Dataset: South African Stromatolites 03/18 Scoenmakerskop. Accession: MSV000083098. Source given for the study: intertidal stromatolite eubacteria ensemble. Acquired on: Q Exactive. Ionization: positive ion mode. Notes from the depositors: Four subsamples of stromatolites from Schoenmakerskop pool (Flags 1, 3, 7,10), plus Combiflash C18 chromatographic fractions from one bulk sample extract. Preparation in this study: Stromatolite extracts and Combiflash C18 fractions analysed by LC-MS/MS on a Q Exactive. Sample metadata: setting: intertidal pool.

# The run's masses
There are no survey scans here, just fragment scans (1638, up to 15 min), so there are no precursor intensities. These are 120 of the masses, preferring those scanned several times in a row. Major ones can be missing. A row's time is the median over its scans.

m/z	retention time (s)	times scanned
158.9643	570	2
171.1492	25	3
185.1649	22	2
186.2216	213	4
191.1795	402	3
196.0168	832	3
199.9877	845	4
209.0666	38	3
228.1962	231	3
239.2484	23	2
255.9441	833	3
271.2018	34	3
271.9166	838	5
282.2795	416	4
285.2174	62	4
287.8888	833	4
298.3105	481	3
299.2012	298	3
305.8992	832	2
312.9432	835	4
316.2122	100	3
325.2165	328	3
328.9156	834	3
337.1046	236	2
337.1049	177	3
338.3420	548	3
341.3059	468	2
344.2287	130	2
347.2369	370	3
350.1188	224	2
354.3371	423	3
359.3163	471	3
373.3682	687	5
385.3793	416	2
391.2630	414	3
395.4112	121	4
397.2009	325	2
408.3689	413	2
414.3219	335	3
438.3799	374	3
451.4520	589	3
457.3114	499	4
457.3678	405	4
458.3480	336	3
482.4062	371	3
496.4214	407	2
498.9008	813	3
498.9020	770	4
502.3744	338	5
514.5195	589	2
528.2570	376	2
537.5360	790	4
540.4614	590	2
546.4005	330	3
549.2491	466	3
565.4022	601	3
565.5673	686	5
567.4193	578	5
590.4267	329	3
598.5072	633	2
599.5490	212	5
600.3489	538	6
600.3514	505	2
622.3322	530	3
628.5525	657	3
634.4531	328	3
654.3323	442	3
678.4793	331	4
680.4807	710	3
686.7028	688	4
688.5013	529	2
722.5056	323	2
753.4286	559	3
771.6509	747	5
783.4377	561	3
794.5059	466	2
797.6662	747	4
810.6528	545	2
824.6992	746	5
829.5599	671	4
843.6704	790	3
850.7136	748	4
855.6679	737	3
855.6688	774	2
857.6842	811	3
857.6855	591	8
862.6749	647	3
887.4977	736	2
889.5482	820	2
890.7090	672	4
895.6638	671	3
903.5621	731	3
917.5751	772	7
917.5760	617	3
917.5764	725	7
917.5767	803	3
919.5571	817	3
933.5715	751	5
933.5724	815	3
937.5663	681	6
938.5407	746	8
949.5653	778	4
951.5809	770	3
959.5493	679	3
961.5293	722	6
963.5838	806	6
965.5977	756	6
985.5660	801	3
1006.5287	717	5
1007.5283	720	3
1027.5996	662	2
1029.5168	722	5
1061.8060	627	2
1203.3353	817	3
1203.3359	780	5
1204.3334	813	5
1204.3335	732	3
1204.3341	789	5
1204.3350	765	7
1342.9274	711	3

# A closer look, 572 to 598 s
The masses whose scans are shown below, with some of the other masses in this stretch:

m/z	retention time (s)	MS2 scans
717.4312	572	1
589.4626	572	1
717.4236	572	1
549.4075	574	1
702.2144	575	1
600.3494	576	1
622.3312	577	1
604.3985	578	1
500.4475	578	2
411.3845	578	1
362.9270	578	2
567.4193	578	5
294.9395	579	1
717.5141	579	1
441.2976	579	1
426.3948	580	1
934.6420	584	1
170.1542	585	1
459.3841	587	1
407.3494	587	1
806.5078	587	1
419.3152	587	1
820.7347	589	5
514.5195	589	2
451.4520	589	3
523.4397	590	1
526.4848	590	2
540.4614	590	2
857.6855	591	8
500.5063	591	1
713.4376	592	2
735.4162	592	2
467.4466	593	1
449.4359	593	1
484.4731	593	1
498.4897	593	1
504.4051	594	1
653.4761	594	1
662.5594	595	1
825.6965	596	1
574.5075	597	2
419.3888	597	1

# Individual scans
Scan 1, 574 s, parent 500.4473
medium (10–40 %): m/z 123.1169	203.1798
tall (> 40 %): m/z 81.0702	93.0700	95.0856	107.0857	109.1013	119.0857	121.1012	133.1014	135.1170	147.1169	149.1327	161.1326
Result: Likely formula C33H54O2 ([M+NH4]+, ion C33H58NO2+). Confidence 0.94. Likely class: Prenol lipids.
Peak assignments:
- m/z 81.0702 C6H9+
- m/z 93.0700 C7H9+
- m/z 95.0856 C7H11+
- m/z 107.0857 C8H11+
- m/z 109.1013 C8H13+
- m/z 119.0857 C9H11+
- m/z 121.1012 C9H13+
- m/z 123.1169 C9H15+
- m/z 133.1014 C10H13+
- m/z 135.1170 C10H15+
- m/z 147.1169 C11H15+
- m/z 149.1327 C11H17+
- m/z 161.1326 C12H17+
- m/z 203.1798 C15H23+

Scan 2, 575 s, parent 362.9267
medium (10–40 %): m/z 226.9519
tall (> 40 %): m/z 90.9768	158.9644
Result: Likely salt cluster ion. Confidence 0.94.

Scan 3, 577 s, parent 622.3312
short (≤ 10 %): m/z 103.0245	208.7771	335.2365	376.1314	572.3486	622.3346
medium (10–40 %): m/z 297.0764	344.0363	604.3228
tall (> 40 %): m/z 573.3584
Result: Level 4: C38H46F3NOS | [M+H]+.
Peak assignments:
- m/z 297.0764 C18H10F3N+•
- m/z 335.2365 C24H31O+
- m/z 344.0363 C18H9F3NOS+
- m/z 376.1314 C24H17F3N+
- m/z 572.3486 C38H45F3N+ loss of H2OS
- m/z 573.3584 C38H46F3N+•
- m/z 604.3228 C38H45F3NS+ loss of H2O
- m/z 622.3346 C38H47F3NOS+ (precursor)

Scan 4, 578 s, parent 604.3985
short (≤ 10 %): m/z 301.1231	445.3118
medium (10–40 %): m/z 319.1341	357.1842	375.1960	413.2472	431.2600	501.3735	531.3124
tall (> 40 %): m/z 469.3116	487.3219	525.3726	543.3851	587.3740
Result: Tentative formulas, best first: C38H54NO5+ 0.37. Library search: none.

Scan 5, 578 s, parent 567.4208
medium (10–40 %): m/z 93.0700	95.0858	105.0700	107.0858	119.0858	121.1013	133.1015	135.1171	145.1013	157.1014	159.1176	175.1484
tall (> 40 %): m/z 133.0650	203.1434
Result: Likely formula C40H54O2 ([M+H]+, ion C40H55O2+). Confidence 0.94. Likely class: Prenol lipids.
Peak assignments:
- m/z 93.0700 C7H9+
- m/z 95.0858 C7H11+
- m/z 105.0700 C8H9+
- m/z 107.0858 C8H11+
- m/z 119.0858 C9H11+
- m/z 121.1013 C9H13+
- m/z 133.0650 C9H9O+
- m/z 133.1015 C10H13+
- m/z 135.1171 C10H15+
- m/z 145.1013 C11H13+
- m/z 157.1014 C12H13+
- m/z 159.1176 C12H15+
- m/z 175.1484 C13H19+
- m/z 203.1434 C14H19O+
Ranked candidates for C40H54O2 [M+H]+:
- 3'-Hydroxyechinenone, CC(C=CC=C(C)C=CC1=C(C)CC(O)CC1(C)C)=CC=CC=C(C)C=CC=C(C)C=CC1=C(C)C(=O)CCC1(C)C 0.17
- 4'-hydroxyechinenone, CC(C=CC=C(C)C=CC1=C(C)C(=O)CCC1(C)C)=CC=CC=C(C)C=CC=C(C)C=CC1=C(C)C(O)CCC1(C)C 0.10
- CC(C=CC=C(C)C=CC1=C(C)C(=O)CCC1(C)C)=CC=CC=C(C)C=CC=C(C)C=CC1=C(C)CCC(O)C1(C)C 0.04
- none of these 0.69

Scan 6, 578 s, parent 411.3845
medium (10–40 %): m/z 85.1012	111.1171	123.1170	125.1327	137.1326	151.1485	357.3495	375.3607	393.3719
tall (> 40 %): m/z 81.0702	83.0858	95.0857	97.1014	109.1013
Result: The ion is C26H51O3+. Confidence 0.99.
Peak assignments:
- m/z 81.0702 C6H9+
- m/z 83.0858 C6H11+
- m/z 85.1012 C6H13+
- m/z 95.0857 C7H11+
- m/z 97.1014 C7H13+
- m/z 109.1013 C8H13+
- m/z 111.1171 C8H15+
- m/z 123.1170 C9H15+
- m/z 125.1327 C9H17+
- m/z 137.1326 C10H17+
- m/z 151.1485 C11H19+
- m/z 393.3719 C26H49O2+ loss of H2O

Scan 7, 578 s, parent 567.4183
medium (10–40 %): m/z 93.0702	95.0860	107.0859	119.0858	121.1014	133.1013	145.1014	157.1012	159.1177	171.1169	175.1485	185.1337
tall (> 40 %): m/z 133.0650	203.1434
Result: Likely formula C40H54O2 ([M+H]+, ion C40H55O2+). Confidence 0.94. Likely class: Prenol lipids.
Peak assignments:
- m/z 93.0702 C7H9+
- m/z 95.0860 C7H11+
- m/z 107.0859 C8H11+
- m/z 119.0858 C9H11+
- m/z 121.1014 C9H13+
- m/z 133.0650 C9H9O+
- m/z 133.1013 C10H13+
- m/z 145.1014 C11H13+
- m/z 157.1012 C12H13+
- m/z 159.1177 C12H15+
- m/z 171.1169 C13H15+
- m/z 175.1485 C13H19+
- m/z 185.1337 C14H17+
- m/z 203.1434 C14H19O+
Ranked candidates for C40H54O2 [M+H]+:
- 3'-Hydroxyechinenone, CC(C=CC=C(C)C=CC1=C(C)CC(O)CC1(C)C)=CC=CC=C(C)C=CC=C(C)C=CC1=C(C)C(=O)CCC1(C)C 0.17
- 4'-hydroxyechinenone, CC(C=CC=C(C)C=CC1=C(C)C(=O)CCC1(C)C)=CC=CC=C(C)C=CC=C(C)C=CC1=C(C)C(O)CCC1(C)C 0.10
- CC(C=CC=C(C)C=CC1=C(C)C(=O)CCC1(C)C)=CC=CC=C(C)C=CC=C(C)C=CC1=C(C)CCC(O)C1(C)C 0.04
- none of these 0.69

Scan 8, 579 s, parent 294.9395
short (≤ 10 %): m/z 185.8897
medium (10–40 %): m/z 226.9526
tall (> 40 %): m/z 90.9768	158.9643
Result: Likely salt cluster ion. Confidence 0.80.

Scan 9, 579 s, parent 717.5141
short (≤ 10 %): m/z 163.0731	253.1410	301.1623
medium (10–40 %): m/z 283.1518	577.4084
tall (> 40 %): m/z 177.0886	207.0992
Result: Formula: undetermined. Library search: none.

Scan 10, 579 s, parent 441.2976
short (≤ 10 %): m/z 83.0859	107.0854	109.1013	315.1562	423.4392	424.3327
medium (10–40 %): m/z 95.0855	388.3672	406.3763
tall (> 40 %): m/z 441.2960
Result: Likely formula C26H42O4 ([M+Na]+, ion C26H42NaO4+). Confidence 0.85. Likely class: Benzene and substituted derivatives. This ion alone may not settle the call.
Peak assignments:
- m/z 83.0859 C6H11+
- m/z 95.0855 C7H11+
- m/z 107.0854 C8H11+
- m/z 109.1013 C8H13+
- m/z 315.1562 C17H24NaO4+
- m/z 441.2960 C26H42NaO4+ (precursor)

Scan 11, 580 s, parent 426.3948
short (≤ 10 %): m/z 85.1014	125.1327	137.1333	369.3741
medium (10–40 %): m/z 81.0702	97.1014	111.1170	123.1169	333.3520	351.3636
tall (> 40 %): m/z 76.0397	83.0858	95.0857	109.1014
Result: Likely formula C26H51NO3 ([M+H]+, ion C26H52NO3+). Confidence 0.98.
Peak assignments:
- m/z 76.0397 C2H6NO2+
- m/z 81.0702 C6H9+
- m/z 83.0858 C6H11+
- m/z 85.1014 C6H13+
- m/z 95.0857 C7H11+
- m/z 97.1014 C7H13+
- m/z 109.1014 C8H13+
- m/z 111.1170 C8H15+
- m/z 123.1169 C9H15+
- m/z 125.1327 C9H17+
- m/z 137.1333 C10H17+
- m/z 333.3520 C24H45+ loss of C2H7NO3
- m/z 351.3636 C24H47O+ loss of C2H5NO2
- m/z 369.3741 C24H49O2+ loss of C2H3NO

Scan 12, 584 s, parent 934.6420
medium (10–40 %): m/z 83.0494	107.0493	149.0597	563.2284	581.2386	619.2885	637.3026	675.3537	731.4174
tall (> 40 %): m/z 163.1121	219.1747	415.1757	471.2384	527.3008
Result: Likely CC(C)(C)c1cc(CCC(=O)OCC(CO)(COC(=O)CCc2cc(C(C)(C)C)c(O)c(C(C)(C)C)c2)COC(=O)CCc2cc(C(C)(C)C)c(O)c(C(C)(C)C)c2)cc(C(C)(C)C)c1O (C56H84O10, [M+NH4]+). Confidence 0.75.
Peak assignments:
- m/z 83.0494 C5H7O+
- m/z 107.0493 C7H7O+ hydroxybenzyl
- m/z 149.0597 C9H9O2+
- m/z 163.1121 C11H15O+
- m/z 219.1747 C15H23O+ (piece *Cc1cc(C(C)(C)C)c(O)c(C(C)(C)C)c1)
- m/z 415.1757 C23H27O7+
- m/z 471.2384 C27H35O7+
- m/z 527.3008 C31H43O7+
- m/z 581.2386 C32H37O10+
- m/z 637.3026 C36H45O10+
Ranked candidates for C56H84O10 [M+NH4]+:
- CC(C)(C)c1cc(CCC(=O)OCC(CO)(COC(=O)CCc2cc(C(C)(C)C)c(O)c(C(C)(C)C)c2)COC(=O)CCc2cc(C(C)(C)C)c(O)c(C(C)(C)C)c2)cc(C(C)(C)C)c1O 0.75
- none of these 0.25

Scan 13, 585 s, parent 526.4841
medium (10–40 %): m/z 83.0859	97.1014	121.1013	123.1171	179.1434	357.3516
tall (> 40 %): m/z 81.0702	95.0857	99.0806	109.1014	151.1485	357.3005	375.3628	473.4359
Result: Ion formula probably C32H64NO4+. Confidence 0.61.
Peak assignments:
- m/z 81.0702 C6H9+
- m/z 83.0859 C6H11+
- m/z 95.0857 C7H11+
- m/z 97.1014 C7H13+
- m/z 99.0806 C6H11O+
- m/z 109.1014 C8H13+
- m/z 121.1013 C9H13+
- m/z 123.1171 C9H15+
- m/z 151.1485 C11H19+
- m/z 179.1434 C12H19O+
- m/z 357.3005 C21H41O4+
- m/z 473.4359 C32H57O2+ loss of 2 H2O + NH3

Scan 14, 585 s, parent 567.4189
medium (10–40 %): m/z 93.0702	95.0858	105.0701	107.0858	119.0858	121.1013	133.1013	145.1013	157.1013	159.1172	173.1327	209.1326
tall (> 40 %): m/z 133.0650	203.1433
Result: Likely formula C40H54O2 ([M+H]+, ion C40H55O2+). Confidence 0.94. Likely class: Prenol lipids.
Peak assignments:
- m/z 93.0702 C7H9+
- m/z 95.0858 C7H11+
- m/z 105.0701 C8H9+
- m/z 107.0858 C8H11+
- m/z 119.0858 C9H11+
- m/z 121.1013 C9H13+
- m/z 133.0650 C9H9O+
- m/z 133.1013 C10H13+
- m/z 145.1013 C11H13+
- m/z 157.1013 C12H13+
- m/z 159.1172 C12H15+
- m/z 173.1327 C13H17+
- m/z 203.1433 C14H19O+
- m/z 209.1326 C16H17+
Ranked candidates for C40H54O2 [M+H]+:
- 3'-Hydroxyechinenone, CC(C=CC=C(C)C=CC1=C(C)CC(O)CC1(C)C)=CC=CC=C(C)C=CC=C(C)C=CC1=C(C)C(=O)CCC1(C)C 0.17
- 4'-hydroxyechinenone, CC(C=CC=C(C)C=CC1=C(C)C(=O)CCC1(C)C)=CC=CC=C(C)C=CC=C(C)C=CC1=C(C)C(O)CCC1(C)C 0.10
- CC(C=CC=C(C)C=CC1=C(C)C(=O)CCC1(C)C)=CC=CC=C(C)C=CC=C(C)C=CC1=C(C)CCC(O)C1(C)C 0.04
- none of these 0.69

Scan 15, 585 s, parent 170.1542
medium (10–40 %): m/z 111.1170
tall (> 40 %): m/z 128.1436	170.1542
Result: The ion is C10H20NO+. Confidence 1.00.
Peak assignments:
- m/z 111.1170 C8H15+ loss of C2H5NO
- m/z 128.1436 C8H18N+ loss of C2H2O
- m/z 170.1542 C10H20NO+ (precursor)

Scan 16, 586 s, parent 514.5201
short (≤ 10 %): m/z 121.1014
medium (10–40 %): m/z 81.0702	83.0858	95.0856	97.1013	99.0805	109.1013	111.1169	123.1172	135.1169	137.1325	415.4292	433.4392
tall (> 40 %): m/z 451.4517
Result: Likely formula C32H64O3 ([M+NH4]+, ion C32H68NO3+). Confidence 0.89.
Peak assignments:
- m/z 81.0702 C6H9+
- m/z 83.0858 C6H11+
- m/z 95.0856 C7H11+
- m/z 97.1013 C7H13+
- m/z 99.0805 C6H11O+
- m/z 109.1013 C8H13+
- m/z 111.1169 C8H15+
- m/z 121.1014 C9H13+
- m/z 123.1172 C9H15+
- m/z 135.1169 C10H15+
- m/z 137.1325 C10H17+
- m/z 415.4292 C30H55+
- m/z 433.4392 C30H57O+
- m/z 451.4517 C30H59O2+

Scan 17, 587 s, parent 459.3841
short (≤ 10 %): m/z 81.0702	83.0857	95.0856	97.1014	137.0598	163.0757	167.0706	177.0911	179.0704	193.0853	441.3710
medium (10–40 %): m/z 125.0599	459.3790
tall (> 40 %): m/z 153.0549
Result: The ion is C30H51O3+. Confidence 0.98.
Peak assignments:
- m/z 81.0702 C6H9+
- m/z 83.0857 C6H11+
- m/z 95.0856 C7H11+
- m/z 97.1014 C7H13+
- m/z 125.0599 C7H9O2+
- m/z 137.0598 C8H9O2+
- m/z 153.0549 C8H9O3+
- m/z 163.0757 C10H11O2+
- m/z 167.0706 C9H11O3+
- m/z 177.0911 C11H13O2+
- m/z 193.0853 C11H13O3+
- m/z 459.3790 C30H51O3+ (precursor)
Ranked candidates for C30H50O3 [M+H]+:
- CCCCCCCCC=CCCCCCCCCCCCCCC1=CC(=O)C=C(OC)C1=O (in silico) 0.13
- none of these 0.87

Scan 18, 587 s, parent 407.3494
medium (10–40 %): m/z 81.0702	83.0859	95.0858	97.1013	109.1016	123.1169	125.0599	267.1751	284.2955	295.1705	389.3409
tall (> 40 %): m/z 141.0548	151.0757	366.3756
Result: Small ions: 151.0757 C9H11O2+, 141.0548 C7H9O3+, 125.0599 C7H9O2+, 123.1169 C9H15+, 109.1016 C8H13+, 97.1013 C7H13+, 95.0858 C7H11+, 83.0859 C6H11+, 81.0702 C6H9+. Formula: undetermined. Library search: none.

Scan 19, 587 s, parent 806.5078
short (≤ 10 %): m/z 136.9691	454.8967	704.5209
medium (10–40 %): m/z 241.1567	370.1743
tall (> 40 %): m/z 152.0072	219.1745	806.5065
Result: Tentatively Irganox 3114, CC(C)(C)c1cc(Cn2c(=O)n(Cc3cc(C(C)(C)C)c(O)c(C(C)(C)C)c3)c(=O)n(Cc3cc(C(C)(C)C)c(O)c(C(C)(C)C)c3)c2=O)cc(C(C)(C)C)c1O (C48H69N3O6, [M+Na]+). Confidence 0.67. Likely class: Benzene and substituted derivatives.
Peak assignments:
- m/z 152.0072 C3H3N3NaO3+
- m/z 219.1745 C15H23O+
- m/z 241.1567 C15H22NaO+
- m/z 370.1743 C18H25N3NaO4+
- m/z 806.5065 C48H69N3NaO6+ (precursor)
Ranked candidates for C48H69N3O6 [M+Na]+:
- Irganox 3114, CC(C)(C)c1cc(Cn2c(=O)n(Cc3cc(C(C)(C)C)c(O)c(C(C)(C)C)c3)c(=O)n(Cc3cc(C(C)(C)C)c(O)c(C(C)(C)C)c3)c2=O)cc(C(C)(C)C)c1O 0.67
- none of these 0.33

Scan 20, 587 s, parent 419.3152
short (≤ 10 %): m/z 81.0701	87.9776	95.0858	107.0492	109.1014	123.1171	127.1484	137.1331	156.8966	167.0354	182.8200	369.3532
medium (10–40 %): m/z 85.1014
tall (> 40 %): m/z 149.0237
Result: Tentatively Diisononyl phthalate, CC(C)CCCCCCOC(=O)c1ccccc1C(=O)OCCCCCCC(C)C or a related isomer (C26H42O4, [M+H]+). Confidence 0.51. Likely class: Benzene and substituted derivatives.
Peak assignments:
- m/z 85.1014 C6H13+
- m/z 95.0858 C7H11+
- m/z 107.0492 C7H7O+
- m/z 109.1014 C8H13+
- m/z 123.1171 C9H15+
- m/z 149.0237 C8H5O3+

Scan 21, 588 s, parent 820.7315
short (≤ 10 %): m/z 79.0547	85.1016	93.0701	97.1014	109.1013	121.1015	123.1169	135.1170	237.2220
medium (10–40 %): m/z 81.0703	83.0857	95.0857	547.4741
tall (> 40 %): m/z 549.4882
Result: Small ions: 135.1170 C10H15+, 123.1169 C9H15+, 121.1015 C9H13+, 109.1013 C8H13+, 97.1014 C7H13+, 95.0857 C7H11+, 93.0701 C7H9+, 85.1016 C6H13+, 83.0857 C6H11+, 81.0703 C6H9+. Formula: undetermined. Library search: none.

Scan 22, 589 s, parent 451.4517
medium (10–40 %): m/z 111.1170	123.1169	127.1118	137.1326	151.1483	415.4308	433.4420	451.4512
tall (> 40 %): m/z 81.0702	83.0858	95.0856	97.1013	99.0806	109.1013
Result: The ion is C30H59O2+. Confidence 0.99.
Peak assignments:
- m/z 81.0702 C6H9+
- m/z 83.0858 C6H11+
- m/z 95.0856 C7H11+
- m/z 97.1013 C7H13+
- m/z 99.0806 C6H11O+
- m/z 109.1013 C8H13+
- m/z 111.1170 C8H15+
- m/z 123.1169 C9H15+
- m/z 127.1118 C8H15O+
- m/z 137.1326 C10H17+
- m/z 151.1483 C11H19+
- m/z 415.4308 C30H55+ loss of 2 H2O
- m/z 433.4420 C30H57O+ loss of H2O
- m/z 451.4512 C30H59O2+ (precursor)

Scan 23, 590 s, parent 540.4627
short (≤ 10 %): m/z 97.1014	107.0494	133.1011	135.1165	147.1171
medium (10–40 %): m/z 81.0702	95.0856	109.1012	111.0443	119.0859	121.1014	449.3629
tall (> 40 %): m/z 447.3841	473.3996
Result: Likely formula C32H58O5 ([M+NH4]+, ion C32H62NO5+). Confidence 0.93.
Peak assignments:
- m/z 81.0702 C6H9+
- m/z 95.0856 C7H11+
- m/z 97.1014 C7H13+
- m/z 107.0494 C7H7O+
- m/z 109.1012 C8H13+
- m/z 111.0443 C6H7O2+
- m/z 119.0859 C9H11+
- m/z 121.1014 C9H13+
- m/z 133.1011 C10H13+
- m/z 135.1165 C10H15+
- m/z 147.1171 C11H15+
- m/z 447.3841 C29H51O3+
- m/z 473.3996 C31H53O3+

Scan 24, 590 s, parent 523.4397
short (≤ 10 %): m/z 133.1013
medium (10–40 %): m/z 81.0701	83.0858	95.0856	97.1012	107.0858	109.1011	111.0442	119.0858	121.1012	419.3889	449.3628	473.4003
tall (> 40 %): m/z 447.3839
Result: Small ions: 133.1013 C10H13+, 121.1012 C9H13+, 119.0858 C9H11+, 111.0442 C6H7O2+, 109.1011 C8H13+, 107.0858 C8H11+, 97.1012 C7H13+, 95.0856 C7H11+, 83.0858 C6H11+, 81.0701 C6H9+. Formula: undetermined. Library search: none.

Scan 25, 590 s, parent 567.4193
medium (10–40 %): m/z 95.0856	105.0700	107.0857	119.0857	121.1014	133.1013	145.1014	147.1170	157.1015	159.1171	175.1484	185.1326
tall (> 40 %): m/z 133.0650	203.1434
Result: Likely formula C40H54O2 ([M+H]+, ion C40H55O2+). Confidence 0.94. Likely class: Prenol lipids.
Peak assignments:
- m/z 95.0856 C7H11+
- m/z 105.0700 C8H9+
- m/z 107.0857 C8H11+
- m/z 119.0857 C9H11+
- m/z 121.1014 C9H13+
- m/z 133.0650 C9H9O+
- m/z 133.1013 C10H13+
- m/z 145.1014 C11H13+
- m/z 147.1170 C11H15+
- m/z 157.1015 C12H13+
- m/z 159.1171 C12H15+
- m/z 175.1484 C13H19+
- m/z 185.1326 C14H17+
- m/z 203.1434 C14H19O+
Ranked candidates for C40H54O2 [M+H]+:
- 3'-Hydroxyechinenone, CC(C=CC=C(C)C=CC1=C(C)CC(O)CC1(C)C)=CC=CC=C(C)C=CC=C(C)C=CC1=C(C)C(=O)CCC1(C)C 0.17
- 4'-hydroxyechinenone, CC(C=CC=C(C)C=CC1=C(C)C(=O)CCC1(C)C)=CC=CC=C(C)C=CC=C(C)C=CC1=C(C)C(O)CCC1(C)C 0.10
- CC(C=CC=C(C)C=CC1=C(C)C(=O)CCC1(C)C)=CC=CC=C(C)C=CC=C(C)C=CC1=C(C)CCC(O)C1(C)C 0.04
- none of these 0.69

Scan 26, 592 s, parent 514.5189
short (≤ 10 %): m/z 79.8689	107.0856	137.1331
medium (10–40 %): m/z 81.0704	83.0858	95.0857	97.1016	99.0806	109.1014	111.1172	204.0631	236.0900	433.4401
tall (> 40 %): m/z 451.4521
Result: Likely formula C32H64O3 ([M+NH4]+, ion C32H68NO3+). Confidence 0.90.
Peak assignments:
- m/z 81.0704 C6H9+
- m/z 83.0858 C6H11+
- m/z 95.0857 C7H11+
- m/z 97.1016 C7H13+
- m/z 99.0806 C6H11O+
- m/z 107.0856 C8H11+
- m/z 109.1014 C8H13+
- m/z 111.1172 C8H15+
- m/z 137.1331 C10H17+
- m/z 433.4401 C30H57O+
- m/z 451.4521 C30H59O2+

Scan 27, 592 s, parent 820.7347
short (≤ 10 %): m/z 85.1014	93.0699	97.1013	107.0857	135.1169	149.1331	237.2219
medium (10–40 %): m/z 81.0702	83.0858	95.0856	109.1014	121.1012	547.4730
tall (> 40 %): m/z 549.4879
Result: Small ions: 135.1169 C10H15+, 121.1012 C9H13+, 109.1014 C8H13+, 107.0857 C8H11+, 97.1013 C7H13+, 95.0856 C7H11+, 93.0699 C7H9+, 83.0858 C6H11+, 81.0702 C6H9+. Formula: undetermined. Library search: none.

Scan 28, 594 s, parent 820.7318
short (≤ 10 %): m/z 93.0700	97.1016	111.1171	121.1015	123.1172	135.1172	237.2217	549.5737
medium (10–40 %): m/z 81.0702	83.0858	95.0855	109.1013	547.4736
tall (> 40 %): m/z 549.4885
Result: Small ions: 135.1172 C10H15+, 121.1015 C9H13+, 109.1013 C8H13+, 97.1016 C7H13+, 95.0855 C7H11+, 93.0700 C7H9+, 83.0858 C6H11+, 81.0702 C6H9+. Formula: undetermined. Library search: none.

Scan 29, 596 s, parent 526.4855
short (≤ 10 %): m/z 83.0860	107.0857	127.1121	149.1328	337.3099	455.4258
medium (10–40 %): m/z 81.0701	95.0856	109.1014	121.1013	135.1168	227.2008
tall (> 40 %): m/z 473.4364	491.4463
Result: Ion formula probably C32H64NO4+. This scan alone may not settle the call. Confidence 0.64.
Peak assignments:
- m/z 81.0701 C6H9+
- m/z 83.0860 C6H11+
- m/z 95.0856 C7H11+
- m/z 107.0857 C8H11+
- m/z 109.1014 C8H13+
- m/z 121.1013 C9H13+
- m/z 127.1121 C8H15O+
- m/z 135.1168 C10H15+
- m/z 149.1328 C11H17+
- m/z 227.2008 C14H27O2+
- m/z 337.3099 C22H41O2+
- m/z 455.4258 C32H55O+
- m/z 473.4364 C32H57O2+ loss of 2 H2O + NH3
- m/z 491.4463 C32H59O3+ loss of H2O + NH3

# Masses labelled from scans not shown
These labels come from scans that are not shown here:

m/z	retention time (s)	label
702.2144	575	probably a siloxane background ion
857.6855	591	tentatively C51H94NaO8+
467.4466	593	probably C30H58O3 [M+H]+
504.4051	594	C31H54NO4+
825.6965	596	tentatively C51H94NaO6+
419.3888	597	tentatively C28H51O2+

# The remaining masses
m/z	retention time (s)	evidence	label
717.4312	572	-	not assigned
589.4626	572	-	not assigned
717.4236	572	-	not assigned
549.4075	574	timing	probably [M+H-H2O]+ of the molecule that gives 567.4193 (C40H54O2)
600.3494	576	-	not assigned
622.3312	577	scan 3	probably C38H46F3NOS [M+H]+
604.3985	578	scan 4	not assigned
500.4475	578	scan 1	probably C33H54O2 [M+NH4]+
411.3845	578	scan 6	C26H51O3+
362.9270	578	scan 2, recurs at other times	probably a salt cluster ion (perhaps background, or a peak's tail)
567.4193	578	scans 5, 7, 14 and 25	probably C40H54O2 [M+H]+
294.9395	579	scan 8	probably a salt cluster ion
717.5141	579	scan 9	not assigned
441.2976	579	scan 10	probably C26H42O4 [M+Na]+
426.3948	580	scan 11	probably C26H51NO3 [M+H]+
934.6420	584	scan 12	likely CC(C)(C)c1cc(CCC(=O)OCC(CO)(COC(=O)CCc2cc(C(C)(C)C)c(O)c(C(C)(C)C)c2)COC(=O)CCc2cc(C(C)(C)C)c(O)c(C(C)(C)C)c2)cc(C(C)(C)C)c1O, C56H84O10 [M+NH4]+, usually a lab contaminant
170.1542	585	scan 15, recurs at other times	C10H20NO+ (perhaps background, or a peak's tail)
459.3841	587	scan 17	C30H51O3+
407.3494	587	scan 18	not assigned
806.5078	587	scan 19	tentatively Irganox 3114, C48H69N3O6 [M+Na]+, usually a lab contaminant
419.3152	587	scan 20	tentatively Diisononyl phthalate or an isomer, C26H42O4 [M+H]+, usually a lab contaminant
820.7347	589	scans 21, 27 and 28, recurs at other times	not assigned (perhaps background, or a peak's tail)
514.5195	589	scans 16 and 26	probably C32H64O3 [M+NH4]+
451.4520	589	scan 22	C30H59O2+
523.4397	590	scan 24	not assigned
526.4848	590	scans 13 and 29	tentatively C32H64NO4+
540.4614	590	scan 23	probably C32H58O5 [M+NH4]+
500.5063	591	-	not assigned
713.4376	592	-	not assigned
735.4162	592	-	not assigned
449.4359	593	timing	probably [M+H-H2O]+ of the molecule that gives 467.4466 (C30H58O3)
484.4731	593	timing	probably [M+NH4]+ of the molecule that gives 467.4466 (C30H58O3)
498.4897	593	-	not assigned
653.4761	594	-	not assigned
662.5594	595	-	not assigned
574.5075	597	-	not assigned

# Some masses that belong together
- At 578 s, 2 masses probably come from one molecule, C40H54O2: 567.4193 [M+H]+ and 549.4075 [M+H-H2O]+.
- At 593 s, 3 masses probably come from one molecule, C30H58O3: 467.4466 [M+H]+, 484.4731 [M+NH4]+ and 449.4359 [M+H-H2O]+.